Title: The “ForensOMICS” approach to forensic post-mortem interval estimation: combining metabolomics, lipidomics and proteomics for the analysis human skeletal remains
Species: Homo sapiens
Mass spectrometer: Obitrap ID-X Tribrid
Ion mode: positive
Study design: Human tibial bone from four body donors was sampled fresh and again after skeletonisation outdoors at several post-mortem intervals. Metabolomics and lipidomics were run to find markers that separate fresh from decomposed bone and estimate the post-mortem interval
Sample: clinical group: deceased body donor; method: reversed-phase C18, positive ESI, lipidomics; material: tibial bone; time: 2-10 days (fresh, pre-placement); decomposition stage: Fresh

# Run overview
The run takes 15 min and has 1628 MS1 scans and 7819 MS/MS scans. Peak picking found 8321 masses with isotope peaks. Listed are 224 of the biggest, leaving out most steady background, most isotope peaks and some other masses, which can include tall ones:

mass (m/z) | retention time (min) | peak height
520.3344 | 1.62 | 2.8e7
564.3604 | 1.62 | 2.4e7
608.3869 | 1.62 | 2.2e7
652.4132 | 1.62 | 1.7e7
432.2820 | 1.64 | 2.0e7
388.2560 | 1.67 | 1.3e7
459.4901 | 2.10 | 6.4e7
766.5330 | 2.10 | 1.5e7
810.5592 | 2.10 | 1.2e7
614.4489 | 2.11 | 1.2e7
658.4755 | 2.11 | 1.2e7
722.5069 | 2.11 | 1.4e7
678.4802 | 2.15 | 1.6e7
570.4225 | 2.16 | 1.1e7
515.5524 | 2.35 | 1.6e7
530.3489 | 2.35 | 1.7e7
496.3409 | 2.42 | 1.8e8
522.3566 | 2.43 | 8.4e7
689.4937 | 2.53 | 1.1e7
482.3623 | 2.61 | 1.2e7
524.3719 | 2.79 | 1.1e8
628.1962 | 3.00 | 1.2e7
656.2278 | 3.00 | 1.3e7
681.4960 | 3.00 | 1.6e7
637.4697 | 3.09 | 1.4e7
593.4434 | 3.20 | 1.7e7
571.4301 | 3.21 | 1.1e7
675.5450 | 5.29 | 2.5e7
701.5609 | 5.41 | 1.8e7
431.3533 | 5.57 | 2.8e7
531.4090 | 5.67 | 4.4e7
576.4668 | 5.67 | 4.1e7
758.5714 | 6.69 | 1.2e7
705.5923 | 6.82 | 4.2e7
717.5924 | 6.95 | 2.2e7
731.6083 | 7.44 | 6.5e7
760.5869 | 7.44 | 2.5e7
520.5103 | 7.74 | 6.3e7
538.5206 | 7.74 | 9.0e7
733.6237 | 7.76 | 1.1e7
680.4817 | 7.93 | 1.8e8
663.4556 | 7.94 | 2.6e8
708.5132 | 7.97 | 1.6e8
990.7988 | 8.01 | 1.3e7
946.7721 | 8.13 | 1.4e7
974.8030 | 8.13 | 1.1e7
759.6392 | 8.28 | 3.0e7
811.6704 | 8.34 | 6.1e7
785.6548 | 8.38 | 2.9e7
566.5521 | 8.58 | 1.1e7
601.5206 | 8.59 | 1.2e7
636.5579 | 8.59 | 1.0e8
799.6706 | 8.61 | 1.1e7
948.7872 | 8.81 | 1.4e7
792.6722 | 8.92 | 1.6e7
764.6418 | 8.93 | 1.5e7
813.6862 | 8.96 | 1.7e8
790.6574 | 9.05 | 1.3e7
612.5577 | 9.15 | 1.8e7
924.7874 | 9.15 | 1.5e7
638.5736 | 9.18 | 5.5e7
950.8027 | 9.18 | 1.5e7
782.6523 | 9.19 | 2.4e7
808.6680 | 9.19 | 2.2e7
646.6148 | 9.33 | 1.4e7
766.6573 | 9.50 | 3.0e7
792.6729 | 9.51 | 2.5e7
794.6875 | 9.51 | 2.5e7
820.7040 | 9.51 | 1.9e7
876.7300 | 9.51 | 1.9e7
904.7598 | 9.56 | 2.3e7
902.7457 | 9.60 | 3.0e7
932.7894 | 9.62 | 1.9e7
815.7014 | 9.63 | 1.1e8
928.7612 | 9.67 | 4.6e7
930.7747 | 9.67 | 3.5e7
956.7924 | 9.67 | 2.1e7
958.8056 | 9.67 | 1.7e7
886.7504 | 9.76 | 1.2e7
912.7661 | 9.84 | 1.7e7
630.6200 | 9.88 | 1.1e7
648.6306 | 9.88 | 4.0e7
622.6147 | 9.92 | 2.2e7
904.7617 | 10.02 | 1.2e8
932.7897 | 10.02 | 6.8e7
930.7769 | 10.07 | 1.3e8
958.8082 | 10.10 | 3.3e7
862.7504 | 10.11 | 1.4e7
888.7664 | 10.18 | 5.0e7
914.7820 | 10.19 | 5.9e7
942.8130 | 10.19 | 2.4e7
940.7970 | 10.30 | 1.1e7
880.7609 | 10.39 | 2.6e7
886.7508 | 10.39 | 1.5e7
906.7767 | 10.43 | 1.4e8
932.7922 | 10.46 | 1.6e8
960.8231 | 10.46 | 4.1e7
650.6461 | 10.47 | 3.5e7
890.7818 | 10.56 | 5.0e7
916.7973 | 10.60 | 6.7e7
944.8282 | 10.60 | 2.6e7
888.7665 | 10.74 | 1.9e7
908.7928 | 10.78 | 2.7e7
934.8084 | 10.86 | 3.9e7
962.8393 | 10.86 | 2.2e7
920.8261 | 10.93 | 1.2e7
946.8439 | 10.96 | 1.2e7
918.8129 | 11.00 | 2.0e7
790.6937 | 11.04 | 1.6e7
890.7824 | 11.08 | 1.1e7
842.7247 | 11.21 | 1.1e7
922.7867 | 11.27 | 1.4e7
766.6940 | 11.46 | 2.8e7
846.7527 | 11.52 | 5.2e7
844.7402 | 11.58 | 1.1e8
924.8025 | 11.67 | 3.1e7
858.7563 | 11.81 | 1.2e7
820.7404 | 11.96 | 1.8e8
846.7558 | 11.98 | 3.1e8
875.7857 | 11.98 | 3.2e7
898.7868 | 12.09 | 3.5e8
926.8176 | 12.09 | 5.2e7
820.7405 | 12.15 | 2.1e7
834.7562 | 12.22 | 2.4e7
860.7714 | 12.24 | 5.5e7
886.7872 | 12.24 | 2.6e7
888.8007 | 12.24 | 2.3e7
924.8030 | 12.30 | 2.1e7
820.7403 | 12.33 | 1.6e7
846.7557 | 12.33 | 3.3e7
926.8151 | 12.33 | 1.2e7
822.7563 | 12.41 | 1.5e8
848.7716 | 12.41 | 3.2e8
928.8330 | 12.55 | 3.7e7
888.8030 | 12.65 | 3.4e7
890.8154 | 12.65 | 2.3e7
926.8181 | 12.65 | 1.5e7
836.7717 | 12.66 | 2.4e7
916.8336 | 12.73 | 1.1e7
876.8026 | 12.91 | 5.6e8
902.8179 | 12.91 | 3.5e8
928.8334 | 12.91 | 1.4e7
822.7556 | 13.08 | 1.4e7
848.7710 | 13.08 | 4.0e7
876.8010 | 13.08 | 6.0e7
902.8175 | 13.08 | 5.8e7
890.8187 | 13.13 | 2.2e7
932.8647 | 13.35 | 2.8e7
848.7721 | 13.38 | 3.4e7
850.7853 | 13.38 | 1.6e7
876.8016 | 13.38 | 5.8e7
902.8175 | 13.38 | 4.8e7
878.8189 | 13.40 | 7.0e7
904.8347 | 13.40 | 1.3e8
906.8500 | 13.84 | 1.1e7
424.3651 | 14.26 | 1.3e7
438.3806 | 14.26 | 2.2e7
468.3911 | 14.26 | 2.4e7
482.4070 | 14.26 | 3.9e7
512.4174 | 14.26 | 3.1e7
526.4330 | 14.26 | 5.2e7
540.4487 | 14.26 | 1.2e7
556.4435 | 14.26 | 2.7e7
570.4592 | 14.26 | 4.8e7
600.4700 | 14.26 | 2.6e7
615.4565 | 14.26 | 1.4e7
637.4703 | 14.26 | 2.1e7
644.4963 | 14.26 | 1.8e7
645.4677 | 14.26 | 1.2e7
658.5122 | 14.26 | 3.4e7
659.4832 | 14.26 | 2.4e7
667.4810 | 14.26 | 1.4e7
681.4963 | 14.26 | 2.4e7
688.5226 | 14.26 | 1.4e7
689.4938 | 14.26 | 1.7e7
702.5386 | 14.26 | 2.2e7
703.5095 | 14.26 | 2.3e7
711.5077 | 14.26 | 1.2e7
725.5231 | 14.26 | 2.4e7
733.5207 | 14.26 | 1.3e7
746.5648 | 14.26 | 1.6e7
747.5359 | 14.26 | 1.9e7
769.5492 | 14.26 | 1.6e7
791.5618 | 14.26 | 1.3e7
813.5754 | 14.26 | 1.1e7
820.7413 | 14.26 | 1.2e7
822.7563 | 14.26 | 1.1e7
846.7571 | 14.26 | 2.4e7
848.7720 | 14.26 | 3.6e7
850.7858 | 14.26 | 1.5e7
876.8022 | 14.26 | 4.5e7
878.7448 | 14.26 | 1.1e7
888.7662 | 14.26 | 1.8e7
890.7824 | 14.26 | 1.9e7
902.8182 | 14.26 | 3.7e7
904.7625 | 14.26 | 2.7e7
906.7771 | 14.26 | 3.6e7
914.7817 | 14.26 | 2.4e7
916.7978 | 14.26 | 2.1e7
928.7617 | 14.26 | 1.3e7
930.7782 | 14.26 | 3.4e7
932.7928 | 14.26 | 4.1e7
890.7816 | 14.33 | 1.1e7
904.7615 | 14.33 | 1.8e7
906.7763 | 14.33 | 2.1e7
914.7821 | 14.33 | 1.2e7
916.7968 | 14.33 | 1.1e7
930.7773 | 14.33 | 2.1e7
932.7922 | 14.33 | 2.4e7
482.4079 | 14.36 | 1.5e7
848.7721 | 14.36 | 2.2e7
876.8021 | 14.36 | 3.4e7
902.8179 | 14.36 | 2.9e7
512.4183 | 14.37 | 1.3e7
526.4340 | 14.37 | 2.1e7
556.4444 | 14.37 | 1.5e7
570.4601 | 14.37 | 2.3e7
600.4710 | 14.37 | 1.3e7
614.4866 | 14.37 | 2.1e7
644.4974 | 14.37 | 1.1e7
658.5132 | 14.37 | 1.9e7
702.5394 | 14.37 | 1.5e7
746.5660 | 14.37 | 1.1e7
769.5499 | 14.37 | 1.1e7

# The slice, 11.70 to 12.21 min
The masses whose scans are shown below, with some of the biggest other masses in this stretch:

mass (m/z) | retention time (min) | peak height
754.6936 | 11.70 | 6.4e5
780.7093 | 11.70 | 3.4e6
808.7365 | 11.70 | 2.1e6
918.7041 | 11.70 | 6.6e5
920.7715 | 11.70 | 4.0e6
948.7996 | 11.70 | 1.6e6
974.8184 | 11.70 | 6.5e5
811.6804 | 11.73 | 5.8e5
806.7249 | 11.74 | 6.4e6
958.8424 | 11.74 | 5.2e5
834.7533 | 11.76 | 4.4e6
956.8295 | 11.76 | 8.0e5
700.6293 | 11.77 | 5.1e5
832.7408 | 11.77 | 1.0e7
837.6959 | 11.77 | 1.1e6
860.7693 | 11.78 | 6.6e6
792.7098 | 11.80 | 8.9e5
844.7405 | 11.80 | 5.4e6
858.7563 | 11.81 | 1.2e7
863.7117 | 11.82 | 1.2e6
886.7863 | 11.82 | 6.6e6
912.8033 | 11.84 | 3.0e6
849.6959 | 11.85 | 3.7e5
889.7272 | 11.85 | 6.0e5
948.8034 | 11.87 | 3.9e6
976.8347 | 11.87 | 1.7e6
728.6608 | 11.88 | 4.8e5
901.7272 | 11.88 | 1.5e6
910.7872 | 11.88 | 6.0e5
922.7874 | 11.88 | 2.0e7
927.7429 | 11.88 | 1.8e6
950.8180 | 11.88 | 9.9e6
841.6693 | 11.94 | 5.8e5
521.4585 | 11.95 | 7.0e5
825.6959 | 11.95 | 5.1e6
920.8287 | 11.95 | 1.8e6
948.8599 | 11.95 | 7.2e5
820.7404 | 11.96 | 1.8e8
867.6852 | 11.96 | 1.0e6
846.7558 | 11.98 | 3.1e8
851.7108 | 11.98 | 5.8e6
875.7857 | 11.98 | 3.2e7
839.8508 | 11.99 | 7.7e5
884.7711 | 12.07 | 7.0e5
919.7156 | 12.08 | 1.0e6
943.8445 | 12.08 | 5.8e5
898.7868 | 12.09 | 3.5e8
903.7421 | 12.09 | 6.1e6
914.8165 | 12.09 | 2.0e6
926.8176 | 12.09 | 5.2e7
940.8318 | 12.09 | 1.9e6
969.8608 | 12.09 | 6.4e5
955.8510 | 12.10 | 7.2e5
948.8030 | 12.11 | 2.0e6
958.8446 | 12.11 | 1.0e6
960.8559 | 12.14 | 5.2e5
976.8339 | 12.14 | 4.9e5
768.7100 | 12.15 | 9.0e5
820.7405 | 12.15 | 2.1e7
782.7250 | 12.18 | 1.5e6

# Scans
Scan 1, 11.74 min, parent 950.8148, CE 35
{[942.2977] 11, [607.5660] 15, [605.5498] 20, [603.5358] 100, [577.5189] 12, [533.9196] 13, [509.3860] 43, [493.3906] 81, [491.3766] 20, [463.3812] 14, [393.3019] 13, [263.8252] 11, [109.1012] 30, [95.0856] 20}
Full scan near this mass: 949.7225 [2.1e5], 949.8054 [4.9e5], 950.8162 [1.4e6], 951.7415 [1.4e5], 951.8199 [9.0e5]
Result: Ion formula C61H108NO6+; adduct and structure open. A better scan would help confirm this. (p = 0.93).
Fragment ions:
  95.0856 C7H11+
  109.1012 C8H13+
  393.3019 C27H39NO+•
  463.3812 C32H49NO+•
  491.3766 C33H49NO2+•
  493.3906 C30H53O5+
  577.5189 C37H69O4+
  603.5358 C39H71O4+
  605.5498 C39H73O4+
  607.5660 C39H75O4+

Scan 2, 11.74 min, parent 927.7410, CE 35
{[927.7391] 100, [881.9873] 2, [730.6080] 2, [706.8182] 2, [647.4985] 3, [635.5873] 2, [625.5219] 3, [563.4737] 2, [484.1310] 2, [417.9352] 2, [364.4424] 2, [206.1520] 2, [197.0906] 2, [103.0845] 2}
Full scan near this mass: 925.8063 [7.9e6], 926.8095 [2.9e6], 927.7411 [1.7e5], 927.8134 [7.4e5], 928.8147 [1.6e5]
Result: Ion formula C59H100NaO6+; adduct and structure open. A better scan would help confirm this. The spectrum may be mixed.

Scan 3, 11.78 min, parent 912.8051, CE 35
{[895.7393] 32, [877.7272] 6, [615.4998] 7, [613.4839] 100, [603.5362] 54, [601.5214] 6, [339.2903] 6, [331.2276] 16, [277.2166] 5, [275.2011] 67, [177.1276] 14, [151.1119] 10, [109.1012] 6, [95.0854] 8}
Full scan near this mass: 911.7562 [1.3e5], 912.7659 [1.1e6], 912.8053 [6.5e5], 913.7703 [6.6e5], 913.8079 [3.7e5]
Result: C58H106NO6+; most likely C58H102O6 as [M+NH4]+. No structure assigned. (p = 0.87) The spectrum may be mixed.
Fragment ions:
  95.0854 C7H11+
  109.1012 C8H13+
  151.1119 C10H15O+
  177.1276 C12H17O+
  275.2011 C18H27O2+
  277.2166 C18H29O2+
  331.2276 C21H31O3+
  339.2903 C21H39O3+
  601.5214 C39H69O4+
  603.5362 C39H71O4+
  613.4839 C39H65O5+
  615.4998 C39H67O5+

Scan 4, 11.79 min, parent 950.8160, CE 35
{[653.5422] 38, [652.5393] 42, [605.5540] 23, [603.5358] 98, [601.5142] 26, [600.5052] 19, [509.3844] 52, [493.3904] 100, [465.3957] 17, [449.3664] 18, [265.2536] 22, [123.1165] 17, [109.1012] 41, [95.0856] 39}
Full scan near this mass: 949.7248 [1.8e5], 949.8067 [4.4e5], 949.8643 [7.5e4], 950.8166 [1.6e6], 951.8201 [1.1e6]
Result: Ion formula C61H108NO6+; adduct and structure open. A better scan would help confirm this. (p = 0.93).
Fragment ions:
  95.0856 C7H11+
  109.1012 C8H13+
  123.1165 C9H15+
  265.2536 C18H33O+
  449.3664 C31H47NO+•
  465.3957 C29H53O4+
  493.3904 C30H53O5+
  509.3844 C30H53O6+
  603.5358 C39H71O4+
  605.5540 C42H71NO+•

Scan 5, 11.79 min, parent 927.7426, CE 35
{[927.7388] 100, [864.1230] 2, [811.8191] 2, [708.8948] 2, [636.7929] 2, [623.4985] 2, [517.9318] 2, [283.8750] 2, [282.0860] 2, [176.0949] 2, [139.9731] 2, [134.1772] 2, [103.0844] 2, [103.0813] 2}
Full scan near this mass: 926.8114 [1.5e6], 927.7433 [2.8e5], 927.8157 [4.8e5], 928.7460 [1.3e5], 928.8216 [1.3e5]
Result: Ion formula C59H100NaO6+; adduct and structure open. A better scan would help confirm this. The spectrum may be mixed.

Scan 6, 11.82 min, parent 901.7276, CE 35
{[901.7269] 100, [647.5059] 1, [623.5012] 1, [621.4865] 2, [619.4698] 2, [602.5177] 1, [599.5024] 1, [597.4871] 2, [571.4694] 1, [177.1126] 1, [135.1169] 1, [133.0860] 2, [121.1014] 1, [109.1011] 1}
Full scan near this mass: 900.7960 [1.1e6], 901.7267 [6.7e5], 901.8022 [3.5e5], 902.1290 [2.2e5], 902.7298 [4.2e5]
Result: Tentative composition C57H98NaO6+. A better scan would help confirm this. (p = 0.74) The spectrum may be mixed.
Fragment ions:
  109.1011 C8H13+
  121.1014 C9H13+
  135.1169 C10H15+
  571.4694 C35H64NaO4+
  619.4698 C39H64NaO4+
  623.5012 C39H68NaO4+
  647.5059 C43H67O4+
  901.7269 C57H98NaO6+ (precursor)

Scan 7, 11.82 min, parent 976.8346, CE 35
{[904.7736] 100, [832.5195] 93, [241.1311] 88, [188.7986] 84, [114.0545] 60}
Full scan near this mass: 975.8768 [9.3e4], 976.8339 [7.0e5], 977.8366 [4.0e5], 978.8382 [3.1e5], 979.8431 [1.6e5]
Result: Tentative composition C63H110NO6+. (p = 0.90). Likely class: Glycerolipids.
Fragment ions:
  241.1311 C12H19NO4+•
  904.7736 C59H102NO5+ (loss of C4H8O)

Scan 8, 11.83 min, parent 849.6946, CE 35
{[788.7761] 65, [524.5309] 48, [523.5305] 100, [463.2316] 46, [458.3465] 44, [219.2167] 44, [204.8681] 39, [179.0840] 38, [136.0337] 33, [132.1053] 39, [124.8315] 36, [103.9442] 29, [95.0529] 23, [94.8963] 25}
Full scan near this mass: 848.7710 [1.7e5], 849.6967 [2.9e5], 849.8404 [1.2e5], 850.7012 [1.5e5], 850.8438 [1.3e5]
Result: Tentative composition C55H93O6+. A better scan would help confirm this. Much of the strong signal is not assigned to this ion.

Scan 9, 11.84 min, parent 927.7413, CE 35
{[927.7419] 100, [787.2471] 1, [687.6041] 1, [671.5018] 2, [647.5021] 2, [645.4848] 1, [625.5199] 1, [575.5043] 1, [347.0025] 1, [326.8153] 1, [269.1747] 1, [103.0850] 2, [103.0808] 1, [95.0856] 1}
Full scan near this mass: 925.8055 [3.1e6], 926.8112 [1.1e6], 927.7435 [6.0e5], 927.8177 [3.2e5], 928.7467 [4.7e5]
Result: C59H100NaO6+; most likely C59H100O6 as [M+Na]+. No structure assigned. (p = 0.87). Likely class: Glycerolipids. A better scan would help confirm this.
Fragment ions:
  95.0856 C7H11+
  269.1747 C15H25O4+
  575.5043 C37H67O4+
  625.5199 C41H69O4+
  645.4848 C41H66NaO4+
  671.5018 C43H68NaO4+
  687.6041 C46H80NaO2+
  927.7419 C59H100NaO6+ (precursor)

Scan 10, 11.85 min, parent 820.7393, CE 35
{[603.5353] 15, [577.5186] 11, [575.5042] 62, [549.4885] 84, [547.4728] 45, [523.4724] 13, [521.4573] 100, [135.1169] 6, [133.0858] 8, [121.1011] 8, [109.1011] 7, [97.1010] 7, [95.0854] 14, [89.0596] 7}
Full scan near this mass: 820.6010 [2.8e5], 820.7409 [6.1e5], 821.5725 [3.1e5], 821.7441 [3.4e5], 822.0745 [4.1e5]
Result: Lipid: TG 48:2 (C51H94O6, [M+NH4]+).
Fragment ions:
  95.0854 C7H11+
  97.1010 C7H13+
  109.1011 C8H13+
  121.1011 C9H13+
  135.1169 C10H15+
  521.4573 C33H61O4+
  523.4724 C33H63O4+
  547.4728 C35H63O4+
  549.4885 C35H65O4+
  575.5042 C37H67O4+
  577.5186 C37H69O4+
  603.5353 C39H71O4+

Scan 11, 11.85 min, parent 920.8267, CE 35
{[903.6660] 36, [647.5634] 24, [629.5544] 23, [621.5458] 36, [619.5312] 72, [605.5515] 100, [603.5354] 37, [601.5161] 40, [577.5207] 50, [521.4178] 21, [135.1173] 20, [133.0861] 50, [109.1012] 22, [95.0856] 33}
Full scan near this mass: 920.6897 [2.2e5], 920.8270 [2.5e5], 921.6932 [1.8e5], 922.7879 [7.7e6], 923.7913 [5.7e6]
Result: Tentative composition C57H110NO7+.
Fragment ions:
  95.0856 C7H11+
  109.1012 C8H13+
  135.1173 C10H15+
  577.5207 C37H69O4+
  603.5354 C39H71O4+
  605.5515 C39H73O4+
  619.5312 C39H71O5+
  621.5458 C39H73O5+
  647.5634 C41H75O5+

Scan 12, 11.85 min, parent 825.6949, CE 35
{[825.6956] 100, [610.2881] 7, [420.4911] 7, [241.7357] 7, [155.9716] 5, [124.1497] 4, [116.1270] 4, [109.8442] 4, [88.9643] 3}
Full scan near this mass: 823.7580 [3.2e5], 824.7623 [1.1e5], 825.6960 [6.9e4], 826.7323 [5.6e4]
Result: Elutes with scan 10, and together they fit one molecule, C51H94O6, as [M+NH4]+ there and [M+Na]+ here. That would make the ion C51H94NaO6+.

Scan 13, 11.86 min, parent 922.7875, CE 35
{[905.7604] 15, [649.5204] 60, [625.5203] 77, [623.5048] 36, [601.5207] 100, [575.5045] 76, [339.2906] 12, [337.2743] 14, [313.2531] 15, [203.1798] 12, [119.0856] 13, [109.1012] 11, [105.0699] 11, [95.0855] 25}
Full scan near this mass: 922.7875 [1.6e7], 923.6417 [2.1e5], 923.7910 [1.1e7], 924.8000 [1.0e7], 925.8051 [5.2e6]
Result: Appears at about the same time as scan 9, and together they fit one molecule, C59H100O6, as [M+Na]+ there and [M+NH4]+ here. Level 3: TG 56:7 | C59H100O6 | [M+NH4]+.
Fragment ions:
  95.0855 C7H11+
  105.0699 C8H9+
  109.1012 C8H13+
  119.0856 C9H11+
  203.1798 C15H23+
  313.2531 C22H33O+
  337.2743 C21H37O3+
  339.2906 C21H39O3+
  575.5045 C37H67O4+
  601.5207 C39H69O4+
  623.5048 C41H67O4+
  625.5203 C41H69O4+
  649.5204 C43H69O4+
  905.7604 C59H101O6+ (loss of NH3)

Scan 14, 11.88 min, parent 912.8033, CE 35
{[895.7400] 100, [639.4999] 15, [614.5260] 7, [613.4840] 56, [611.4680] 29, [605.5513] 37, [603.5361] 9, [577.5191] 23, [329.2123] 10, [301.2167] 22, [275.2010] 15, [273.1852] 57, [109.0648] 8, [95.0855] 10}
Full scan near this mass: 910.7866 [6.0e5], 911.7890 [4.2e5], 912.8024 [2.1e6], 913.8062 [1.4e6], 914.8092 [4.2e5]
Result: Tentative composition C58H106NO6+. (p = 0.80).
Fragment ions:
  95.0855 C7H11+
  109.0648 C7H9O+
  273.1852 C18H25O2+
  275.2010 C18H27O2+
  301.2167 C20H29O2+
  329.2123 C21H29O3+
  577.5191 C37H69O4+
  603.5361 C39H71O4+
  605.5513 C39H73O4+
  613.4840 C39H65O5+

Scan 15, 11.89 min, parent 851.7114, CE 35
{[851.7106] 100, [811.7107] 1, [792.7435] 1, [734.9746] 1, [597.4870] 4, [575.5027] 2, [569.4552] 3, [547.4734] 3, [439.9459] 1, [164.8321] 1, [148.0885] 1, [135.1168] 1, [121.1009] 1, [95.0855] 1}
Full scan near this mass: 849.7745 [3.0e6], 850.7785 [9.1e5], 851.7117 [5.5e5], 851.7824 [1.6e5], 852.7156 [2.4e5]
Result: C53H96NaO6+; most likely C53H96O6 as [M+Na]+. No structure assigned. (p = 0.94). Likely class: Glycerolipids.
Fragment ions:
  95.0855 C7H11+
  121.1009 C9H13+
  135.1168 C10H15+
  148.0885 C10H12O+•
  547.4734 C35H63O4+
  851.7106 C53H96NaO6+ (precursor)

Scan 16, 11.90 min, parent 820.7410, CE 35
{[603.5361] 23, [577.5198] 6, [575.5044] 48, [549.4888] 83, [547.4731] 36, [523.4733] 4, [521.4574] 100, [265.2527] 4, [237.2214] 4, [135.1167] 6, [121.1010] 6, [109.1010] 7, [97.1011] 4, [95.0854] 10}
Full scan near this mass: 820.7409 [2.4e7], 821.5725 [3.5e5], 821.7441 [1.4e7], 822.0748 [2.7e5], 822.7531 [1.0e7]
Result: Lipid: TG 48:2 (C51H94O6, [M+NH4]+). Only the total of carbons and double bonds is known.
Fragment ions:
  95.0854 C7H11+
  97.1011 C7H13+
  109.1010 C8H13+
  121.1010 C9H13+
  135.1167 C10H15+
  237.2214 C16H29O+
  265.2527 C18H33O+
  521.4574 C33H61O4+
  523.4733 C33H63O4+
  547.4731 C35H63O4+
  549.4888 C35H65O4+
  575.5044 C37H67O4+
  577.5198 C37H69O4+
  603.5361 C39H71O4+

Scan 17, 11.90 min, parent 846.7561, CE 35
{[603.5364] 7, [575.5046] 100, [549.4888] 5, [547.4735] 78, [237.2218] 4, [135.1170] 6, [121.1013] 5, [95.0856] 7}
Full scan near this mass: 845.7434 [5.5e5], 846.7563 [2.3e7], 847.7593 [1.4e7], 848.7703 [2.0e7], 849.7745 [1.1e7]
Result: Elutes with scan 15, and the two masses fit one molecule, C53H96O6, as [M+Na]+ there and [M+NH4]+ here. Lipid: TG 50:3 (C53H96O6, [M+NH4]+).
Fragment ions:
  95.0856 C7H11+
  121.1013 C9H13+
  135.1170 C10H15+
  237.2218 C16H29O+
  547.4735 C35H63O4+
  549.4888 C35H65O4+
  575.5046 C37H67O4+
  603.5364 C39H71O4+

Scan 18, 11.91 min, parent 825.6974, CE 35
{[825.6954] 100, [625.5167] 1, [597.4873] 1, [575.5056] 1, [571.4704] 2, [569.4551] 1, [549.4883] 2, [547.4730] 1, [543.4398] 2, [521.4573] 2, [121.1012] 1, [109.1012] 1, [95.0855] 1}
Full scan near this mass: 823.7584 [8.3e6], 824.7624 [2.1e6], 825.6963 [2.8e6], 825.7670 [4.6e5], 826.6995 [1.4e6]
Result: Comes out with scan 10, and together they fit one molecule, C51H94O6, as [M+NH4]+ there and [M+Na]+ here. So this ion is probably C51H94NaO6+.
Fragment ions:
  95.0855 C7H11+
  109.1012 C8H13+
  121.1012 C9H13+
  521.4573 C33H61O4+
  547.4730 C35H63O4+
  549.4883 C35H65O4+
  569.4551 C35H62NaO4+
  575.5056 C37H67O4+
  597.4873 C37H66NaO4+
  625.5167 C39H70NaO4+
  825.6954 C51H94NaO6+ (precursor)

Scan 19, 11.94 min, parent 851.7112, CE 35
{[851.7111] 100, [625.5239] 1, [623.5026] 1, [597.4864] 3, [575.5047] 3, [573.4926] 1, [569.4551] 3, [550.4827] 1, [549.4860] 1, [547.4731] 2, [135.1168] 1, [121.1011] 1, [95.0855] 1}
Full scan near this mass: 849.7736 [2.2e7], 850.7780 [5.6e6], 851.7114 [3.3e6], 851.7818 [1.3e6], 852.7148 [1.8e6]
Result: Elutes with scan 17, and the two masses fit one molecule, C53H96O6, as [M+NH4]+ there and [M+Na]+ here. So this ion is probably C53H96NaO6+.
Fragment ions:
  95.0855 C7H11+
  121.1011 C9H13+
  135.1168 C10H15+
  547.4731 C35H63O4+
  575.5047 C37H67O4+
  623.5026 C39H68NaO4+
  851.7111 C53H96NaO6+ (precursor)

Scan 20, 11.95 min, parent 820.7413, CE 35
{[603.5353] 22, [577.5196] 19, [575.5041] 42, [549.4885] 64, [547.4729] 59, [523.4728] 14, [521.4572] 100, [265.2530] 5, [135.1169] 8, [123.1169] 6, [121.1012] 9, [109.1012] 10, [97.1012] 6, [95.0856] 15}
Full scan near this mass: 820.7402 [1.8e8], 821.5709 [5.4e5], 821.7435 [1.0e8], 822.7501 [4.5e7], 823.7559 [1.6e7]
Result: triacylglycerol; TG 48:2; C51H94O6; [M+NH4]+. Sum composition; the individual chains are not resolved.
Fragment ions:
  95.0856 C7H11+
  97.1012 C7H13+
  109.1012 C8H13+
  121.1012 C9H13+
  123.1169 C9H15+
  135.1169 C10H15+
  265.2530 C18H33O+
  521.4572 C33H61O4+
  523.4728 C33H63O4+
  547.4729 C35H63O4+
  549.4885 C35H65O4+
  575.5041 C37H67O4+
  577.5196 C37H69O4+
  603.5353 C39H71O4+

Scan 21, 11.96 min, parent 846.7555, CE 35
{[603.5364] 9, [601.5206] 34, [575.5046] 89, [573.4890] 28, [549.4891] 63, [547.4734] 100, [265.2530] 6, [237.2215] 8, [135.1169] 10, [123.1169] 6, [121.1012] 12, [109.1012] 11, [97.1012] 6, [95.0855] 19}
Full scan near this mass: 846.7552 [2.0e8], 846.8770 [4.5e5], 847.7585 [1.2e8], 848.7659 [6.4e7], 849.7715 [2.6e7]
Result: Comes out with scan 15, and together they fit one molecule, C53H96O6, as [M+Na]+ there and [M+NH4]+ here. Lipid: TG 50:3 (C53H96O6, [M+NH4]+). Only the total of carbons and double bonds is known.
Fragment ions:
  95.0855 C7H11+
  97.1012 C7H13+
  109.1012 C8H13+
  121.1012 C9H13+
  123.1169 C9H15+
  135.1169 C10H15+
  237.2215 C16H29O+
  265.2530 C18H33O+
  547.4734 C35H63O4+
  549.4891 C35H65O4+
  573.4890 C37H65O4+
  575.5046 C37H67O4+
  601.5206 C39H69O4+
  603.5364 C39H71O4+

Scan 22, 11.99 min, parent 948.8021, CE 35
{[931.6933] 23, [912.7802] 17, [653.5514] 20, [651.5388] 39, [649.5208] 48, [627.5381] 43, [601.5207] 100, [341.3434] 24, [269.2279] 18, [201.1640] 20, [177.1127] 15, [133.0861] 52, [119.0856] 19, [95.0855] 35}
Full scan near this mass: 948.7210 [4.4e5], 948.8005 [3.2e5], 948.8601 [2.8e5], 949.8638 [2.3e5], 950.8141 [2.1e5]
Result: Ion formula C61H106NO6+; adduct and structure open. (p = 1.00). Likely class: Glycerolipids.
Fragment ions:
  95.0855 C7H11+
  119.0856 C9H11+
  201.1640 C15H21+
  601.5207 C39H69O4+
  627.5381 C44H69NO+•
  649.5208 C43H69O4+
  653.5514 C43H73O4+
  912.7802 C61H102NO4+ (loss of 2 H2O)

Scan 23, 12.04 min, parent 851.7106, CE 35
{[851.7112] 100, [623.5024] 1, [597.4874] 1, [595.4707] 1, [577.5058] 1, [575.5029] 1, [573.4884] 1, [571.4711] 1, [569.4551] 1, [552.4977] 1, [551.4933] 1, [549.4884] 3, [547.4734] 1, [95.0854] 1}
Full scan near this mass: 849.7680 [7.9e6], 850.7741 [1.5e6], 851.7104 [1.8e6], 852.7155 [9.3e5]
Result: Comes out with scan 17, and together they fit one molecule, C53H96O6, as [M+NH4]+ there and [M+Na]+ here. So this ion is probably C53H96NaO6+.
Fragment ions:
  95.0854 C7H11+
  547.4734 C35H63O4+
  549.4884 C35H65O4+
  573.4884 C37H65O4+
  595.4707 C37H64NaO4+
  623.5024 C39H68NaO4+
  851.7112 C53H96NaO6+ (precursor)

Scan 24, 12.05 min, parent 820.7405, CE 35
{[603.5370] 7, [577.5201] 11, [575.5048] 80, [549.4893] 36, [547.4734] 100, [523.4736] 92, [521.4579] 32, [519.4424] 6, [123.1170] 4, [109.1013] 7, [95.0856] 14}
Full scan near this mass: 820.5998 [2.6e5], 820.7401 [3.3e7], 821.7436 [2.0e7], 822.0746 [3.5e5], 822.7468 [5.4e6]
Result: triacylglycerol; TG 48:2; C51H94O6; [M+NH4]+.
Fragment ions:
  95.0856 C7H11+
  109.1013 C8H13+
  123.1170 C9H15+
  519.4424 C33H59O4+
  521.4579 C33H61O4+
  523.4736 C33H63O4+
  547.4734 C35H63O4+
  549.4893 C35H65O4+
  575.5048 C37H67O4+
  577.5201 C37H69O4+
  603.5370 C39H71O4+

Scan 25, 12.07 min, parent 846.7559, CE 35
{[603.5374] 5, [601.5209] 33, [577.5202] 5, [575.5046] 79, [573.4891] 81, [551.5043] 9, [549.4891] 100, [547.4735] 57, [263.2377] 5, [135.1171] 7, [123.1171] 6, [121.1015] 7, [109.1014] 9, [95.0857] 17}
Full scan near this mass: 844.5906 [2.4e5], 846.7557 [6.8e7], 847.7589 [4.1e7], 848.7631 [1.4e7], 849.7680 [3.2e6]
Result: Appears at about the same time as scan 15, and together they fit one molecule, C53H96O6, as [M+Na]+ there and [M+NH4]+ here. Lipid: TG 50:3 (C53H96O6, [M+NH4]+).
Fragment ions:
  95.0857 C7H11+
  109.1014 C8H13+
  121.1015 C9H13+
  123.1171 C9H15+
  135.1171 C10H15+
  263.2377 C18H31O+
  547.4735 C35H63O4+
  549.4891 C35H65O4+
  551.5043 C35H67O4+
  573.4891 C37H65O4+
  575.5046 C37H67O4+
  577.5202 C37H69O4+
  601.5209 C39H69O4+
  603.5374 C39H71O4+

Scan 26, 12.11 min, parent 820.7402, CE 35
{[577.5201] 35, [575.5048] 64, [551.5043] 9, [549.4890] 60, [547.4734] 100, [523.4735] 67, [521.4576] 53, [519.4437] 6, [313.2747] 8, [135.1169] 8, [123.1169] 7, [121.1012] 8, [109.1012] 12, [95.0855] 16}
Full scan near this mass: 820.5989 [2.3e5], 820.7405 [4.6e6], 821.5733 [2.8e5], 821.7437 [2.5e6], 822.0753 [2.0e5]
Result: Lipid: TG 48:2 (C51H94O6, [M+NH4]+).
Fragment ions:
  95.0855 C7H11+
  109.1012 C8H13+
  121.1012 C9H13+
  123.1169 C9H15+
  135.1169 C10H15+
  313.2747 C19H37O3+
  521.4576 C33H61O4+
  523.4735 C33H63O4+
  547.4734 C35H63O4+
  549.4890 C35H65O4+
  551.5043 C35H67O4+
  575.5048 C37H67O4+
  577.5201 C37H69O4+

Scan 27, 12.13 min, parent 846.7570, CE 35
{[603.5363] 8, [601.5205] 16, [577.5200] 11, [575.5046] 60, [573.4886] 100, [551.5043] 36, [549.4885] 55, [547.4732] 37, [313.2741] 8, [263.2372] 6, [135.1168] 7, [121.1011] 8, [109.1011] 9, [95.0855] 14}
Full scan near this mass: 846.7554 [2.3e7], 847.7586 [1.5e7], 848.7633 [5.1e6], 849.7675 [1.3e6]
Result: This mass peaks at the same time as that of scan 15, and the two masses fit one molecule, C53H96O6, as [M+Na]+ there and [M+NH4]+ here. Level 3: TG 50:3 | C53H96O6 | [M+NH4]+.
Fragment ions:
  95.0855 C7H11+
  109.1011 C8H13+
  121.1011 C9H13+
  135.1168 C10H15+
  263.2372 C18H31O+
  313.2741 C19H37O3+
  547.4732 C35H63O4+
  549.4885 C35H65O4+
  551.5043 C35H67O4+
  573.4886 C37H65O4+
  575.5046 C37H67O4+
  577.5200 C37H69O4+
  601.5205 C39H69O4+
  603.5363 C39H71O4+

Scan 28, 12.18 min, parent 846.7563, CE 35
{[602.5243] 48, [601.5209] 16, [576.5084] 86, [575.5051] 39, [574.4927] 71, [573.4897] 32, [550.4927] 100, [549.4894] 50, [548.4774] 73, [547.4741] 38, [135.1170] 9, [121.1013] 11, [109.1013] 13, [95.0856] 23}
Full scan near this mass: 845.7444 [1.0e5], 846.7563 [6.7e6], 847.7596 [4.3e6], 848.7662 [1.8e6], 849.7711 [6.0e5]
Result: This mass peaks at the same time as that of scan 15, and together they fit one molecule, C53H96O6, as [M+Na]+ there and [M+NH4]+ here. triacylglycerol; TG 50:3; C53H96O6; [M+NH4]+. Only the total of carbons and double bonds is known.
Fragment ions:
  95.0856 C7H11+
  109.1013 C8H13+
  121.1013 C9H13+
  135.1170 C10H15+
  547.4741 C35H63O4+
  549.4894 C35H65O4+
  573.4897 C37H65O4+
  575.5051 C37H67O4+
  601.5209 C39H69O4+

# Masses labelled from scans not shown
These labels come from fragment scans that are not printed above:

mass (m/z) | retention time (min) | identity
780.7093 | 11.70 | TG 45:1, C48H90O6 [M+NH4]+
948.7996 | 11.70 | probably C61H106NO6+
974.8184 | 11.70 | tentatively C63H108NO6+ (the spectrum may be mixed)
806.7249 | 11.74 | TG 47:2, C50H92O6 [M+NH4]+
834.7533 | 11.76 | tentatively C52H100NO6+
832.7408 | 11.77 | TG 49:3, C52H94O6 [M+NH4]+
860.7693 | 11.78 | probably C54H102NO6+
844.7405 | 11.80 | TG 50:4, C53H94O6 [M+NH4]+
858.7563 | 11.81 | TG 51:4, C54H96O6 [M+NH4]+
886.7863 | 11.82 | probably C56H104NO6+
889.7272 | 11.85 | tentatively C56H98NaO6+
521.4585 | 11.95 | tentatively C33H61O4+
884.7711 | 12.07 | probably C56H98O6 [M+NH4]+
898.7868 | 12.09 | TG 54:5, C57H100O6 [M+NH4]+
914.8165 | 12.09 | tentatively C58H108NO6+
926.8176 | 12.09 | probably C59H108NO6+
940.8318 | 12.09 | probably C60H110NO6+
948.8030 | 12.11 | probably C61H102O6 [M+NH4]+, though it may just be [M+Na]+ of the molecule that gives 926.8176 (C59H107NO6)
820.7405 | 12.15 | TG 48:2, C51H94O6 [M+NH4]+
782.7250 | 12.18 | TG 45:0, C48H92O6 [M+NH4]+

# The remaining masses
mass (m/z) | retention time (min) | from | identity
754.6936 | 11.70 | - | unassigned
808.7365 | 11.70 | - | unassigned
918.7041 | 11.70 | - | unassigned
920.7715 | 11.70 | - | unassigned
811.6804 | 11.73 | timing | probably [M+Na]+ of the molecule that gives 806.7249 (TG 47:2)
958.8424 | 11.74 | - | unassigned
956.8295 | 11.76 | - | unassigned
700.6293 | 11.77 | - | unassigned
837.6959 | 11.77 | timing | probably [M+Na]+ of the molecule that gives 832.7408 (TG 49:3)
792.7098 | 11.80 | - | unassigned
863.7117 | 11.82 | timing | probably [M+Na]+ of the molecule that gives 858.7563 (TG 51:4)
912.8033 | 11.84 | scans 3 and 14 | probably C58H102O6 [M+NH4]+ (the spectrum may be mixed)
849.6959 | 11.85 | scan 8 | tentatively C55H93O6+ (the spectrum may be mixed)
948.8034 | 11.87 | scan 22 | C61H106NO6+
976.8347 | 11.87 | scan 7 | tentatively C63H110NO6+
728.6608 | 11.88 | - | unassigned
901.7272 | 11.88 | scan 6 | tentatively C57H98NaO6+ (the spectrum may be mixed)
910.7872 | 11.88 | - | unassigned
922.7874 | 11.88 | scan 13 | TG 56:7, C59H100O6 [M+NH4]+
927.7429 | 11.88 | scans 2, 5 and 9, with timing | probably [M+Na]+ of the molecule that gives 922.7874 (TG 56:7)
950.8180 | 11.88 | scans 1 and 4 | probably C61H108NO6+
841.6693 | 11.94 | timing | probably [M+K]+ of the molecule that gives 820.7404 (TG 48:2)
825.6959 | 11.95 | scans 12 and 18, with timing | probably [M+Na]+ of the molecule that gives 820.7404 (TG 48:2)
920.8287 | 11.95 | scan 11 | tentatively C57H110NO7+
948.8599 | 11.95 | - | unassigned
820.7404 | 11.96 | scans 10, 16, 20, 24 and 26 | TG 48:2, C51H94O6 [M+NH4]+
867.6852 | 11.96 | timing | probably [M+K]+ of the molecule that gives 846.7558 (TG 50:3)
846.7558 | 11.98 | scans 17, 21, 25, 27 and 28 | TG 50:3, C53H96O6 [M+NH4]+
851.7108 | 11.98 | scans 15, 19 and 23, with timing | probably [M+Na]+ of the molecule that gives 846.7558 (TG 50:3)
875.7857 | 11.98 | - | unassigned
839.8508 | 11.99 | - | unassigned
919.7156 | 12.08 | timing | probably [M+K]+ of the molecule that gives 898.7868 (TG 54:5)
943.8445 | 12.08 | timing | probably [M+NH4]+ of the molecule that gives 926.8176 (C59H107NO6)
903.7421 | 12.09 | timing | probably [M+Na]+ of the molecule that gives 898.7868 (TG 54:5)
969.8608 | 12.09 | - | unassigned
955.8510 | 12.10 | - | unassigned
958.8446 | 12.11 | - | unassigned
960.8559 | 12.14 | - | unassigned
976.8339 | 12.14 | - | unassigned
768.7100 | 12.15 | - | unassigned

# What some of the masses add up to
- At 11.74 min, 2 masses probably come from one molecule, TG 47:2 (C50H92O6): 806.7249 [M+NH4]+ and 811.6804 [M+Na]+.
- At 11.77 min, 2 masses probably come from one molecule, TG 49:3 (C52H94O6): 832.7408 [M+NH4]+ and 837.6959 [M+Na]+.
- At 11.81 min, 2 masses probably come from one molecule, TG 51:4 (C54H96O6): 858.7563 [M+NH4]+ and 863.7117 [M+Na]+.
- At 11.88 min, 2 masses probably come from one molecule, TG 56:7 (C59H100O6): 922.7874 [M+NH4]+ and 927.7429 [M+Na]+.
- At 11.96 min, 3 masses probably come from one molecule, TG 48:2 (C51H94O6): 820.7404 [M+NH4]+, 825.6959 [M+Na]+ and 841.6693 [M+K]+.
- At 11.98 min, 3 masses probably come from one molecule, TG 50:3 (C53H96O6): 846.7558 [M+NH4]+, 851.7108 [M+Na]+ and 867.6852 [M+K]+.
- At 12.09 min, 3 masses probably come from one molecule, TG 54:5 (C57H100O6): 898.7868 [M+NH4]+, 903.7421 [M+Na]+ and 919.7156 [M+K]+.
- At 12.09 min, 2 masses probably come from one molecule, C59H107NO6: 926.8176 [M+H]+ and 943.8445 [M+NH4]+.